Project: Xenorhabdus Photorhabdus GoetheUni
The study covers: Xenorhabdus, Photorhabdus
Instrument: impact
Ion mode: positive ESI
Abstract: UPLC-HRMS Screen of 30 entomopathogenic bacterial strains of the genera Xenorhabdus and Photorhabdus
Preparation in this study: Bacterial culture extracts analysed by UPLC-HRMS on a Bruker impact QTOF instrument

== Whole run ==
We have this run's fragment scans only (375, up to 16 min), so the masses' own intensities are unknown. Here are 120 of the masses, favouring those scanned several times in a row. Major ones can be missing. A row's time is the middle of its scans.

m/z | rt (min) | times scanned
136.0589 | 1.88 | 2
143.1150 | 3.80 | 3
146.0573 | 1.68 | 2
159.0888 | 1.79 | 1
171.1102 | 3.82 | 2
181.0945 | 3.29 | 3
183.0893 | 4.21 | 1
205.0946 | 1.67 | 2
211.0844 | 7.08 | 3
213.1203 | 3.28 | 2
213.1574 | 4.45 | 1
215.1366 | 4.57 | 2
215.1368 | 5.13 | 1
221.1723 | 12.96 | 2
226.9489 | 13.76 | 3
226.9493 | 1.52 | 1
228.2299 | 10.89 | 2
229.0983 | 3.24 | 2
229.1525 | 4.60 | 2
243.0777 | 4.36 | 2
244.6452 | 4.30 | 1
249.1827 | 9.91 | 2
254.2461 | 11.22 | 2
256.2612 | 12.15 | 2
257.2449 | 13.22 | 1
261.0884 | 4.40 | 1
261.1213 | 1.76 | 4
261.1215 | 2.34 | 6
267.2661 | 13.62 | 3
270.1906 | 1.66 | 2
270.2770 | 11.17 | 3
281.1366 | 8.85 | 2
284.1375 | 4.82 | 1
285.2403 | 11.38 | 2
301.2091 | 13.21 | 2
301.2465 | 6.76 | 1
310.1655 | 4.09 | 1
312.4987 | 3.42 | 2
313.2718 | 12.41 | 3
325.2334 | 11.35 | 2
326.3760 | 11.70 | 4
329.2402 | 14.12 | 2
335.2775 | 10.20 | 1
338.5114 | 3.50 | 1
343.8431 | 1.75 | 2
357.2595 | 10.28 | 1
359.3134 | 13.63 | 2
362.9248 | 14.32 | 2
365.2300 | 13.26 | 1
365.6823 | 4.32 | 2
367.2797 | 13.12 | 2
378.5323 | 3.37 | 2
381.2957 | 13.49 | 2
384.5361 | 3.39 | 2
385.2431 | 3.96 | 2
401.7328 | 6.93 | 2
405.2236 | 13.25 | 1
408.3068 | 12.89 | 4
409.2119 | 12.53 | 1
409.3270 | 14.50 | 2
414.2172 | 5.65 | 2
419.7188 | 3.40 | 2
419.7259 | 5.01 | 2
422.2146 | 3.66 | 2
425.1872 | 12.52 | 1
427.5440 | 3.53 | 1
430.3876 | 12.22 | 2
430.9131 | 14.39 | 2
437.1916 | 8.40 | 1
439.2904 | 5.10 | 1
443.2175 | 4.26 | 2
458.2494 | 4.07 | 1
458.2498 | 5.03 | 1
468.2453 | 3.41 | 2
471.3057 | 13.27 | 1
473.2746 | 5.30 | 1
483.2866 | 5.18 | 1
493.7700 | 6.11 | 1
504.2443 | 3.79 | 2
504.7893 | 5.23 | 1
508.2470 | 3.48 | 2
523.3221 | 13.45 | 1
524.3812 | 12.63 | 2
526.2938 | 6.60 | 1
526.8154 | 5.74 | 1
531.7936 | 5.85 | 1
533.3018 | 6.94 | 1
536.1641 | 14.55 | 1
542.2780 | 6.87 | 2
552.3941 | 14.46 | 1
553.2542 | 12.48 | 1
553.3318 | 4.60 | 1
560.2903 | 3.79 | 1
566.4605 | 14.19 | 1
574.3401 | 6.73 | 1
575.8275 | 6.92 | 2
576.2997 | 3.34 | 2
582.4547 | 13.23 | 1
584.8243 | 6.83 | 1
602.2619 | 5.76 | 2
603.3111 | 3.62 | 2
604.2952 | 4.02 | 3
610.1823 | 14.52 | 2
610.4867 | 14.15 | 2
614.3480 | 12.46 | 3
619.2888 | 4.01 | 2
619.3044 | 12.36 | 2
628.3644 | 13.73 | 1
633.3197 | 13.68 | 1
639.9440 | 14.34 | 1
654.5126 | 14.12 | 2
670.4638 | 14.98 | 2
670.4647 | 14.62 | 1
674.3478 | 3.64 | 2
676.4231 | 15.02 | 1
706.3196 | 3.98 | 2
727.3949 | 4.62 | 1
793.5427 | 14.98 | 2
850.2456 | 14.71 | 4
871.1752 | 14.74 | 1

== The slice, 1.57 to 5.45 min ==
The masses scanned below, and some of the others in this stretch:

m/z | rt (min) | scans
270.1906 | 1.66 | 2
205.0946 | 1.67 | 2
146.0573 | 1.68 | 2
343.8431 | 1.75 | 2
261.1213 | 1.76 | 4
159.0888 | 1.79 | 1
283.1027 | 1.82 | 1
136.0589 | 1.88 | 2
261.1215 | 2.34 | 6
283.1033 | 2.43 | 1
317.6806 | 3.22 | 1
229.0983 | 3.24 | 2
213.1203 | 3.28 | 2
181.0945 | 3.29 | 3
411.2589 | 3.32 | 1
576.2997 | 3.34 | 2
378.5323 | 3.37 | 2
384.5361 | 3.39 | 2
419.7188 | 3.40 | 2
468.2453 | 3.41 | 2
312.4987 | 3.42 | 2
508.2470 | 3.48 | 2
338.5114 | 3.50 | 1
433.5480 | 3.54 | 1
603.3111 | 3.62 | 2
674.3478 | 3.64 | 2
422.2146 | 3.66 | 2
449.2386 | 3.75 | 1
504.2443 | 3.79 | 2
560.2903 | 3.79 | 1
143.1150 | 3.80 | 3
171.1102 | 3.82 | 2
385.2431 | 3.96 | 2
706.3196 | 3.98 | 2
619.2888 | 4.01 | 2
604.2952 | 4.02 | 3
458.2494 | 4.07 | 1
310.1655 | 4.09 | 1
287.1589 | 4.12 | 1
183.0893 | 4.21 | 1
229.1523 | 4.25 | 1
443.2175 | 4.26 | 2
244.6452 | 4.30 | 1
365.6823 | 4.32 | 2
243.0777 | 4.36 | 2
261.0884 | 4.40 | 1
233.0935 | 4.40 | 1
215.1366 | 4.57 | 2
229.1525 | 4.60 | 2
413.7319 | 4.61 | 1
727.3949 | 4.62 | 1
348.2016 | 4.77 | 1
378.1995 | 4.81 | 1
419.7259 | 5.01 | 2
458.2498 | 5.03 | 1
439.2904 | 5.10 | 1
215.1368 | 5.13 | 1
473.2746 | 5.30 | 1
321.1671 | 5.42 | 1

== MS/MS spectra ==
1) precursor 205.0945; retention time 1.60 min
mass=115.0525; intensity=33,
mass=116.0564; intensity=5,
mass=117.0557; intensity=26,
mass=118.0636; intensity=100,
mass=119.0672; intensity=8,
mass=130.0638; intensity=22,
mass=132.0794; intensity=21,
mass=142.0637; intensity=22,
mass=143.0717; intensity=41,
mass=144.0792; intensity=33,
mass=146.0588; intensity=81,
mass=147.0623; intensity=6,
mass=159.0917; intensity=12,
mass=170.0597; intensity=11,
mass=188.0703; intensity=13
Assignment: Likely Tryptophan, NC(Cc1c[nH]c2ccccc12)C(=O)O (C11H12N2O2, [M+H]+). Likely class: Indoles and derivatives.
Peak formulas, by exact mass:
- 115.0525: C9H7+
- 118.0636: C8H8N+ from *c1c[nH]c2ccccc12
- 130.0638: C9H8N+ indolylmethyl (quinolinium)
- 132.0794: C9H10N+ from *Cc1c[nH]c2ccccc12
- 142.0637: C10H8N+
- 144.0792: C10H10N+
- 146.0588: C9H8NO+
- 159.0917: C10H11N2+ tryptophan immonium
- 170.0597: C11H8NO+
- 188.0703: C11H10NO2+
Chance of each structure for C11H12N2O2 [M+H]+:
- 0.72 Tryptophan, NC(Cc1c[nH]c2ccccc12)C(=O)O
- 0.28 not listed

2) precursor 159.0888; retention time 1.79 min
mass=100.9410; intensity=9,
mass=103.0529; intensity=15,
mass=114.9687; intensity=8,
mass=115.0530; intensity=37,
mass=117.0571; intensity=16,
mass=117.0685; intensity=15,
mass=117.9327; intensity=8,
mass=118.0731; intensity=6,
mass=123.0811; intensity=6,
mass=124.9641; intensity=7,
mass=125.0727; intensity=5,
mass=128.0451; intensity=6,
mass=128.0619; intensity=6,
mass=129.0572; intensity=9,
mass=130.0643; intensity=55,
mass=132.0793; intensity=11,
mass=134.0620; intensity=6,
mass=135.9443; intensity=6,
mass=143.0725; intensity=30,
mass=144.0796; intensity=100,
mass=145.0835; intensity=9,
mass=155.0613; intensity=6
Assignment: No confident formula. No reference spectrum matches.

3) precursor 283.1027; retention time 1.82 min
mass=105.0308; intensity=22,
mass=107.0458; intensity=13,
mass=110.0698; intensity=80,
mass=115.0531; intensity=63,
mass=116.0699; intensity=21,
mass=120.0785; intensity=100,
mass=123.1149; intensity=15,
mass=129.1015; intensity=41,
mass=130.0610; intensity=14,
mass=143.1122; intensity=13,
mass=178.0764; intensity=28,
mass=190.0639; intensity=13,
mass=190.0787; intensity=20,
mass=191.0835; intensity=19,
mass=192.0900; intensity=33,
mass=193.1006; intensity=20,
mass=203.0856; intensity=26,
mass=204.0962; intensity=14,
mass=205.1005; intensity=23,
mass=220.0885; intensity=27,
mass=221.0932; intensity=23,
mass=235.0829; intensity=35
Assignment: [M+Na]+ of C14H16N2O3; probably cyclo(tyrosyl-prolyl), O=C1NC(Cc2ccc(O)cc2)C(=O)N2CCCC12 or a near isomer. Likely class: Carboxylic acids and derivatives. This ion alone may not settle the call.
Peak formulas, by exact mass:
- 115.0531: C9H7+
- 116.0699: C5H10NO2+
- 129.1015: C6H13N2O+
- 130.0610: C7H9NNa+
- 190.0639: C14H8N+
- 235.0829: C13H12N2NaO+

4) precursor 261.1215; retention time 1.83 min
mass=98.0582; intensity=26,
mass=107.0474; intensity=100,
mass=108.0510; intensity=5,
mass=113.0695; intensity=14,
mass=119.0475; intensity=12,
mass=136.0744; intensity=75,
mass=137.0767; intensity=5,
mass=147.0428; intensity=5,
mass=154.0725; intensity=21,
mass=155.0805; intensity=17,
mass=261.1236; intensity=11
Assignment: Elutes with scan 3, and the two masses fit one molecule, C14H16N2O3, as [M+Na]+ there and [M+H]+ here. [M+H]+ of cyclo(tyrosyl-prolyl) (C14H16N2O3); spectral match. O=C1C(Cc2ccc(O)cc2)N=C(O)C2CCCN12 Regioisomers cannot be ruled out by MS2. Belongs to Organic acids and derivatives > Carboxylic acids and derivatives.
Peak formulas, by exact mass:
- 98.0582: C5H8NO+
- 107.0474: C7H7O+ hydroxybenzyl
- 113.0695: C5H9N2O+
- 119.0475: C8H7O+
- 136.0744: C8H10NO+ tyrosine immonium
- 147.0428: C9H7O2+
- 155.0805: C7H11N2O2+ from *C1N=C(O)C2CCCN2C1=O
- 261.1236: precursor

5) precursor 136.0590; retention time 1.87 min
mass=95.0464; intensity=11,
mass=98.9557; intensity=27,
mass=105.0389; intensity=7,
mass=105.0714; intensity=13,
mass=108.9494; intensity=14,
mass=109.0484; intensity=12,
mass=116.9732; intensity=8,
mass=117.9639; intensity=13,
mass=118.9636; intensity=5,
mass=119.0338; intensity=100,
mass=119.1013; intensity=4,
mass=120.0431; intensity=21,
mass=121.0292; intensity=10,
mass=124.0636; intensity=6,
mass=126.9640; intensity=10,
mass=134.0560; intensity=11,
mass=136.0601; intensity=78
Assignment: Losses from the precursor: HCN to 109.0484. Ranked ion formulas (unconfirmed): C4H10NO4+ 0.19. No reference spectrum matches.

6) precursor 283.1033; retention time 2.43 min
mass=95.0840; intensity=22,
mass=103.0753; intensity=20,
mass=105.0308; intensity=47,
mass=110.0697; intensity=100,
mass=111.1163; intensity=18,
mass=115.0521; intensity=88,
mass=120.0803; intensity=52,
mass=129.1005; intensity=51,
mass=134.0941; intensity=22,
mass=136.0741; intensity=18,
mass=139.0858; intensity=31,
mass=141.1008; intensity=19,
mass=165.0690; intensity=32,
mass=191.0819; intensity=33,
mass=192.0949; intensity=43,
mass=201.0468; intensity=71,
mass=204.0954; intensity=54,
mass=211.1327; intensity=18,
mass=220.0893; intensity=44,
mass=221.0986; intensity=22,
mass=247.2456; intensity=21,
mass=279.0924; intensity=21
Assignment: [M+Na]+ of C14H16N2O3; probably cyclo(tyrosyl-prolyl), O=C1NC(Cc2ccc(O)cc2)C(=O)N2CCCC12 or a near isomer. Likely class: Carboxylic acids and derivatives. This ion alone may not settle the call.
Peak formulas, by exact mass:
- 103.0753: C5H11O2+
- 120.0803: C8H10N+
- 129.1005: C6H13N2O+
- 136.0741: C8H10NO+
- 139.0858: C7H11N2O+
- 141.1008: C7H13N2O+
- 165.0690: C13H9+

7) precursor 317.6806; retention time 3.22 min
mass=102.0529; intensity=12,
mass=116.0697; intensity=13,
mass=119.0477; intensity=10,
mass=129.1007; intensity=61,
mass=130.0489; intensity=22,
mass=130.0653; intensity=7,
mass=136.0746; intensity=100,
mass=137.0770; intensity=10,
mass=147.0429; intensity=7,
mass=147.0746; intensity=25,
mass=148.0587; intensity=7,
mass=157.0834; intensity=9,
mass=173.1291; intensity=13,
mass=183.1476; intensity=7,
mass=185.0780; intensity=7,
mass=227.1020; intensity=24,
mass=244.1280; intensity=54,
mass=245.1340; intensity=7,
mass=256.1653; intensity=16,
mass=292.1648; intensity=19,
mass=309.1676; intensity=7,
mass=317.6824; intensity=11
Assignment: Small ions: 116.0697 C5H10NO2+, 102.0529 C4H8NO2+. No confident formula. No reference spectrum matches.

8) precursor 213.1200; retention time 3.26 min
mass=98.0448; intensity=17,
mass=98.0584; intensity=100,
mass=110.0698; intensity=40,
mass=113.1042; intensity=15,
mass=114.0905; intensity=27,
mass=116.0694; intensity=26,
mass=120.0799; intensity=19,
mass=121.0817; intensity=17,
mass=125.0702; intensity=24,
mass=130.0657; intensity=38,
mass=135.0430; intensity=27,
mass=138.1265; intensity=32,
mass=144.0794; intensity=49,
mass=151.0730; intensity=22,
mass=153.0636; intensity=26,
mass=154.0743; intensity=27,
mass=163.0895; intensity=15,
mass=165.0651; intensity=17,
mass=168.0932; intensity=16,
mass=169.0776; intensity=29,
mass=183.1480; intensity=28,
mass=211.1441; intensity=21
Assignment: Small ions: 116.0694 C5H10NO2+. Ranked ion formulas (unconfirmed): C10H17N2O3+ 0.09. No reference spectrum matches.

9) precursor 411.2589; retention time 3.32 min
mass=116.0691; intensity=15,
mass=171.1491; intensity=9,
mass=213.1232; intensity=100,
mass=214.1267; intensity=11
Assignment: [M+H]+ of C20H34N4O5; probably CC(C)C(N)C(=O)NC(C(=O)N1CCCC1C(=O)N1CCCC1C(=O)O)C(C)C or a near isomer. Likely class: Polypeptides.
Peak formulas, by exact mass:
- 116.0691: C5H10NO2+
- 171.1491: C9H19N2O+

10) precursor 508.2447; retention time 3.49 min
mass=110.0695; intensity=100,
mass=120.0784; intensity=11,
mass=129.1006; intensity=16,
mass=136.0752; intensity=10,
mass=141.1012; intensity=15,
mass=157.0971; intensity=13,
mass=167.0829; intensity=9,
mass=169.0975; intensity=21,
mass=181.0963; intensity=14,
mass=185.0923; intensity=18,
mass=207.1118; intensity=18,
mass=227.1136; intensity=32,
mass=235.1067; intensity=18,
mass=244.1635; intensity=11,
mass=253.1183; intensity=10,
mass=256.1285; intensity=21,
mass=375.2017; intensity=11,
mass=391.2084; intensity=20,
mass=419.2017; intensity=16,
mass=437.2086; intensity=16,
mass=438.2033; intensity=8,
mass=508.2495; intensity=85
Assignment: Likely formula C22H33N7O7 ([M+H]+, ion C22H34N7O7+).
Peak formulas, by exact mass:
- 110.0695: C5H8N3+
- 120.0784: C8H10N+
- 129.1006: C6H13N2O+
- 136.0752: C8H10NO+
- 141.1012: C7H13N2O+
- 157.0971: C7H13N2O2+
- 167.0829: C13H11+
- 181.0963: C9H13N2O2+
- 207.1118: C11H15N2O2+
- 235.1067: C12H15N2O3+
- 244.1635: C11H22N3O3+
- 375.2017: C19H27N4O4+
- 419.2017: C19H27N6O5+
- 437.2086: C19H29N6O6+
- 438.2033: C18H28N7O6+
- 508.2495: precursor

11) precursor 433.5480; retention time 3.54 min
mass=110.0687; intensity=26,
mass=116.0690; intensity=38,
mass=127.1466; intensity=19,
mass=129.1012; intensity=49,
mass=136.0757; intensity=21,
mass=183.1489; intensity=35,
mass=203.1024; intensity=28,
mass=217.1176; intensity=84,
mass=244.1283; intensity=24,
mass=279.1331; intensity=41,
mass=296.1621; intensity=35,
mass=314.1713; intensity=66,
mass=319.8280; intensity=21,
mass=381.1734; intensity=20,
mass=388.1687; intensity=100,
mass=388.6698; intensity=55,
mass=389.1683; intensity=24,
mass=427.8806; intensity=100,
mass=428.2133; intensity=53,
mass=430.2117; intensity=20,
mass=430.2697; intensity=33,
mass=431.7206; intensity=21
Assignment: Small ions: 127.1466 C9H19+, 116.0690 C5H10NO2+. No confident formula. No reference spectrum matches.

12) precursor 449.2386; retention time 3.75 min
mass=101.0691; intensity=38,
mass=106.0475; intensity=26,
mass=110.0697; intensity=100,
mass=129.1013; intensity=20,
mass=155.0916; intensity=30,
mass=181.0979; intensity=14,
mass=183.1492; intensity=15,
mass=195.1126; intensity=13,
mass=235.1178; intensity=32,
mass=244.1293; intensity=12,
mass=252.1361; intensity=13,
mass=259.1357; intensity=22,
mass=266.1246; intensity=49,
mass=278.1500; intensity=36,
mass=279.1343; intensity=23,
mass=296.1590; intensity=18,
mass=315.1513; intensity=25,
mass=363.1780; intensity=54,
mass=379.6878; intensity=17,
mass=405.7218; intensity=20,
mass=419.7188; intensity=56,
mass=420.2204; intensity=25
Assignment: Tentative composition C22H33N4O6+. The call may need more than this one scan.
Peak formulas, by exact mass:
- 101.0691: C4H9N2O+
- 110.0697: C5H8N3+
- 129.1013: C6H13N2O+
- 155.0916: C6H11N4O+
- 181.0979: C14H13+
- 183.1492: C10H19N2O+
- 195.1126: C10H15N2O2+
- 252.1361: C17H18NO+
- 259.1357: C10H19N4O4+
- 315.1513: C14H23N2O6+

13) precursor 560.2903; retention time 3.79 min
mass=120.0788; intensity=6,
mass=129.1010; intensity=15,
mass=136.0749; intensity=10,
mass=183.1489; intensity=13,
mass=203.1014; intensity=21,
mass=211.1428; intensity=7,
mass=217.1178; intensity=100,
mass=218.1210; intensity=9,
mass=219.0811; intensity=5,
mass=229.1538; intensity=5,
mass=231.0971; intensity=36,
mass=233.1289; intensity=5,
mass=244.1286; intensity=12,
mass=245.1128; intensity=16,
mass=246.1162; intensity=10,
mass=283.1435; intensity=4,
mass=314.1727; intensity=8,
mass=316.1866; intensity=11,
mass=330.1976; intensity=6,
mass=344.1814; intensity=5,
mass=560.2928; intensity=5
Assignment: Likely formula C24H41N5O10 ([M+H]+, ion C24H42N5O10+). Likely class: Polypeptides. A better scan would help confirm this.
Peak formulas, by exact mass:
- 120.0788: C8H10N+
- 129.1010: C6H13N2O+
- 136.0749: C8H10NO+
- 183.1489: C10H19N2O+
- 203.1014: C8H15N2O4+
- 211.1428: C11H19N2O2+
- 229.1538: C11H21N2O3+
- 246.1162: C8H16N5O4+
- 344.1814: C15H26N3O6+
- 560.2928: precursor
Chance of each structure for C24H41N5O10 [M+H]+:
- 0.11 CCC(C)C(NC(=O)C(CCC(=O)O)NC(=O)C(N)C(C)O)C(=O)N1CCCC1C(=O)NC(C(=O)O)C(C)O (in silico)
- 0.07 CC(C)CC(NC(=O)C(CCC(=O)O)NC(=O)C(N)C(C)O)C(=O)N1CCCC1C(=O)NC(C(=O)O)C(C)O (in silico)
- 0.82 not listed

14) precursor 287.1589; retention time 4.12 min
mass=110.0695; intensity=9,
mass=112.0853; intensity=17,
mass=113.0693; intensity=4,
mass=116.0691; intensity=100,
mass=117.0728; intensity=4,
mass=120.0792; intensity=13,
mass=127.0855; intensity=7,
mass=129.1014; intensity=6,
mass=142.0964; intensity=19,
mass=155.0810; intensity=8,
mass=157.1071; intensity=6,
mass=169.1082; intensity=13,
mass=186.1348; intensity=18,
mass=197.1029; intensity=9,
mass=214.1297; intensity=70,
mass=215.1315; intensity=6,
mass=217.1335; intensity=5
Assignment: Small ions: 116.0691 C5H10NO2+. Ranked ion formulas (unconfirmed): C13H23N2O5+ 0.21. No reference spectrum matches.

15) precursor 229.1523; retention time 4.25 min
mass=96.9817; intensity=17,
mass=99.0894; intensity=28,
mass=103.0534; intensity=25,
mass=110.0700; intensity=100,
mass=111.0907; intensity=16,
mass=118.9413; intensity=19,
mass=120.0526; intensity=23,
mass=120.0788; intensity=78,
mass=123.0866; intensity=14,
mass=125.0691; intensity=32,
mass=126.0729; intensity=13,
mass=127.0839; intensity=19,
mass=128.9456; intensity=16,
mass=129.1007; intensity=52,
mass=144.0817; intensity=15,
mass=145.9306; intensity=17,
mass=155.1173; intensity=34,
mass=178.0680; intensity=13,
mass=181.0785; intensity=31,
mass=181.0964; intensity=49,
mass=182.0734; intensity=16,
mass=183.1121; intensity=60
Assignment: Small ions: 99.0894 C5H11N2+. Ranked ion formulas (unconfirmed): C11H21N2O3+ 0.21. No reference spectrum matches.

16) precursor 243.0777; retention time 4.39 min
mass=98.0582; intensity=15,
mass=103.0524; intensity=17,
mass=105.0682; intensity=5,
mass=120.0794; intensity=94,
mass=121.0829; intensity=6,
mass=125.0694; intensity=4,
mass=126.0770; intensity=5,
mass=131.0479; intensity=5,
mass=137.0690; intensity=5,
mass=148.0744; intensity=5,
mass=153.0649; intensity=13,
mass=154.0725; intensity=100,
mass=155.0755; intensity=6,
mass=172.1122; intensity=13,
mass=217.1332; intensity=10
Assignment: Ranked ion formulas (unconfirmed): C10H15N2O3S+ 0.19. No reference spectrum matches.

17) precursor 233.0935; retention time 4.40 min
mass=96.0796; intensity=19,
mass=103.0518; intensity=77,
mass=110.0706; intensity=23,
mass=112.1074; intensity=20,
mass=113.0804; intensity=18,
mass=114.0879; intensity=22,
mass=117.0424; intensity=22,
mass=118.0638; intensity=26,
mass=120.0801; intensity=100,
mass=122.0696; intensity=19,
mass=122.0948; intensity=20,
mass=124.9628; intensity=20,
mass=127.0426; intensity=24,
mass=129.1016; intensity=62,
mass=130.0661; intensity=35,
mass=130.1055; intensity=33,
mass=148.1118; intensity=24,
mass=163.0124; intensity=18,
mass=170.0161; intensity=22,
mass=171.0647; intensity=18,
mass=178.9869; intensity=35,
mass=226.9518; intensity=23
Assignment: Small ions: 120.0801 C8H10N+. Commonly read as 120.0801 (phenylalanine immonium), though other structures fit. Ranked ion formulas (unconfirmed): C9H17N2O3S+ 0.09. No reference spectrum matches.

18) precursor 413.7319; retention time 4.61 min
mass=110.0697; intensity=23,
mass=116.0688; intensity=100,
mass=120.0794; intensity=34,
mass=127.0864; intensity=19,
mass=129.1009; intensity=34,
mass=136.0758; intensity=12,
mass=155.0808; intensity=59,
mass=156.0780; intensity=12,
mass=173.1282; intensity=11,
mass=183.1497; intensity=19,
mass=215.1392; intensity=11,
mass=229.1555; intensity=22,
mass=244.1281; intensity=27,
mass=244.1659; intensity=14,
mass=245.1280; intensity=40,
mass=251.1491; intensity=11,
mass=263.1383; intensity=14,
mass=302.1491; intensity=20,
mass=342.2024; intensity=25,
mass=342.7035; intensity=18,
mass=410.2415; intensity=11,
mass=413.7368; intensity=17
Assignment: Small ions: 116.0688 C5H10NO2+. No confident formula. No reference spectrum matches.

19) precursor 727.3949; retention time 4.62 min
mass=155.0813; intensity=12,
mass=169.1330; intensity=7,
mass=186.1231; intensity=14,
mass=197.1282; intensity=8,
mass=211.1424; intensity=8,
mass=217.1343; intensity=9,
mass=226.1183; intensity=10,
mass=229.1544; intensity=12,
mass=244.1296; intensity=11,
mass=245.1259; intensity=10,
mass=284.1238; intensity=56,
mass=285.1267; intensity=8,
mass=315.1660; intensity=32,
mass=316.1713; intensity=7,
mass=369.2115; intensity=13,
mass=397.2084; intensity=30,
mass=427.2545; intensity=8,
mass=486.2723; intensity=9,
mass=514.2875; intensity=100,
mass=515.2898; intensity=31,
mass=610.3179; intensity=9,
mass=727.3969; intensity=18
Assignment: Tentative composition C32H55N8O11+.
Peak formulas, by exact mass:
- 155.0813: C7H11N2O2+
- 169.1330: C9H17N2O+
- 186.1231: C8H16N3O2+
- 197.1282: C10H17N2O2+
- 211.1424: C11H19N2O2+
- 727.3969: precursor

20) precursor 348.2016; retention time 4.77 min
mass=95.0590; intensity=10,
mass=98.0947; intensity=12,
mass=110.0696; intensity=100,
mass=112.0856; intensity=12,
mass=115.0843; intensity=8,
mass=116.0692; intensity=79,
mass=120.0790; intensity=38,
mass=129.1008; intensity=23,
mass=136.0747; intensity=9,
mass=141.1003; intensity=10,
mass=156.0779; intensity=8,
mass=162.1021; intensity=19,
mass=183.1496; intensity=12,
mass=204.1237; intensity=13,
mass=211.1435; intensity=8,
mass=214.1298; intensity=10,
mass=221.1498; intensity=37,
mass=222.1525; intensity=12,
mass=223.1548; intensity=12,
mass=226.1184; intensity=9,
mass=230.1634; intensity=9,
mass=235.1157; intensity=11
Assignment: Small ions: 116.0692 C5H10NO2+, 115.0843 C5H11N2O+, 98.0947 C6H12N+. No confident formula. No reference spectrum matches.

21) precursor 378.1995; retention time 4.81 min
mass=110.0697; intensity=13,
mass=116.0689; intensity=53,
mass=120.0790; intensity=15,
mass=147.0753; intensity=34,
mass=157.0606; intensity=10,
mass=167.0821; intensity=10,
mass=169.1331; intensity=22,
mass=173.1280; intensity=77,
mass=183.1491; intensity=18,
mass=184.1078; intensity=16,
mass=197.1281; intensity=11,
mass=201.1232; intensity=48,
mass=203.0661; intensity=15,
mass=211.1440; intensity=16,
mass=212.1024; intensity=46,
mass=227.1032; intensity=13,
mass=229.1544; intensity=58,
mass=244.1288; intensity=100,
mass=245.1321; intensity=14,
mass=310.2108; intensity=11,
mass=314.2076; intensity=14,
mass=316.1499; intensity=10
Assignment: Small ions: 116.0689 C5H10NO2+. Ranked ion formulas (unconfirmed): C19H28N3O5+ 0.11. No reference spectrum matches.

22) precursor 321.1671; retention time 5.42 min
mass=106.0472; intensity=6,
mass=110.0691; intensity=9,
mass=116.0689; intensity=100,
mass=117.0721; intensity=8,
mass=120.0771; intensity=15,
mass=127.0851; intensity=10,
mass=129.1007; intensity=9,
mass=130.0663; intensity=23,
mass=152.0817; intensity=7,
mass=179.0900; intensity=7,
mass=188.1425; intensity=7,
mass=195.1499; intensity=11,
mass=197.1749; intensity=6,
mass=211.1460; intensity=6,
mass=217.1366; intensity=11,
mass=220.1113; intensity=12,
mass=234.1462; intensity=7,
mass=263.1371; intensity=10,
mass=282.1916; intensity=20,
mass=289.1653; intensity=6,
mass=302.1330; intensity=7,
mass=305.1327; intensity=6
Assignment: Small ions: 116.0689 C5H10NO2+, 106.0472 C3H8NO3+. No confident formula. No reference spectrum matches.

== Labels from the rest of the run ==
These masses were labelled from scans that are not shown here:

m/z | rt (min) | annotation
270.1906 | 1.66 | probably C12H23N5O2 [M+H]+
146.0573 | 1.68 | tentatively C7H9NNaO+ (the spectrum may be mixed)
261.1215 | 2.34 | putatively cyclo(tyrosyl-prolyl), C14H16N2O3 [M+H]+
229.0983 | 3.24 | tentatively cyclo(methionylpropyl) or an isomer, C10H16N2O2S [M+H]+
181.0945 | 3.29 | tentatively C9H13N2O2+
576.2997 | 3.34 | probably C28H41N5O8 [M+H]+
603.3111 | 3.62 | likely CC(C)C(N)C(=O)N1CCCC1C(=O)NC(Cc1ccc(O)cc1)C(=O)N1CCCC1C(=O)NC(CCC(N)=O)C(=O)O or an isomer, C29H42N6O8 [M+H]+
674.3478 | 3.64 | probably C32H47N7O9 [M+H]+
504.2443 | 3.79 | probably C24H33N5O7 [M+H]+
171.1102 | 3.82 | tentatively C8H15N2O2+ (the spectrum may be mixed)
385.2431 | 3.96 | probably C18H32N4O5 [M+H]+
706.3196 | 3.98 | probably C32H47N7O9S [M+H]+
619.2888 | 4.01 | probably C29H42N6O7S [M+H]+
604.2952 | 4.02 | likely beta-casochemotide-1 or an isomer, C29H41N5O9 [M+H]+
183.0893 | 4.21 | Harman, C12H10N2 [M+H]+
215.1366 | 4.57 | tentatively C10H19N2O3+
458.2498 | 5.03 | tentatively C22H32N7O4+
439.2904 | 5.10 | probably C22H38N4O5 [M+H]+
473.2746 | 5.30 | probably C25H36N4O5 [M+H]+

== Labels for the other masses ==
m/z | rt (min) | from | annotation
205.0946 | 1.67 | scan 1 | likely Tryptophan, C11H12N2O2 [M+H]+
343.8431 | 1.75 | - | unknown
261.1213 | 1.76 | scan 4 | putatively cyclo(tyrosyl-prolyl), C14H16N2O3 [M+H]+
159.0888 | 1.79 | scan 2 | unknown
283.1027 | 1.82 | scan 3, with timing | probably [M+Na]+ of the molecule that gives 261.1213 (putatively cyclo(tyrosyl-prolyl))
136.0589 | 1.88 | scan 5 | unknown
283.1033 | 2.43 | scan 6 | likely cyclo(tyrosyl-prolyl) or an isomer, C14H16N2O3 [M+Na]+
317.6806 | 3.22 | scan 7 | unknown
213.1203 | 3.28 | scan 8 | unknown
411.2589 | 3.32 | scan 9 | likely CC(C)C(N)C(=O)NC(C(=O)N1CCCC1C(=O)N1CCCC1C(=O)O)C(C)C or an isomer, C20H34N4O5 [M+H]+
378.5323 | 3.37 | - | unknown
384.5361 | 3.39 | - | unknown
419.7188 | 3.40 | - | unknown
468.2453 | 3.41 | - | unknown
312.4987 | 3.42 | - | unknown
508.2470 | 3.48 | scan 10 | probably C22H33N7O7 [M+H]+
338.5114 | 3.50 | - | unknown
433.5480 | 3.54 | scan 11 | unknown
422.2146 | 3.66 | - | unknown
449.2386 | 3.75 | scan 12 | tentatively C22H33N4O6+
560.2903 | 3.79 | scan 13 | probably C24H41N5O10 [M+H]+
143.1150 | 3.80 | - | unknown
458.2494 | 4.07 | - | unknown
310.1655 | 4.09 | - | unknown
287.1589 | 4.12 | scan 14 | unknown
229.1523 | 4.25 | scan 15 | unknown
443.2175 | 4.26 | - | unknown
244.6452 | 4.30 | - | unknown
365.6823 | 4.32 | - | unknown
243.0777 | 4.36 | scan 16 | unknown
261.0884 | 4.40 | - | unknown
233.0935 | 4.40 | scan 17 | unknown
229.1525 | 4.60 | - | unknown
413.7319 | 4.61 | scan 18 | unknown
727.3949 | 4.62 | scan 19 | tentatively C32H55N8O11+
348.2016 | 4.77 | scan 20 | unknown
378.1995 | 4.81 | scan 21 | unknown
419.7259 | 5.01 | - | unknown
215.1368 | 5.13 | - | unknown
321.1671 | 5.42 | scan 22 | unknown

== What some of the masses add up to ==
- At 1.76 min, 2 masses probably come from one molecule, putatively cyclo(tyrosyl-prolyl) (C14H16N2O3): 261.1213 [M+H]+ and 283.1027 [M+Na]+.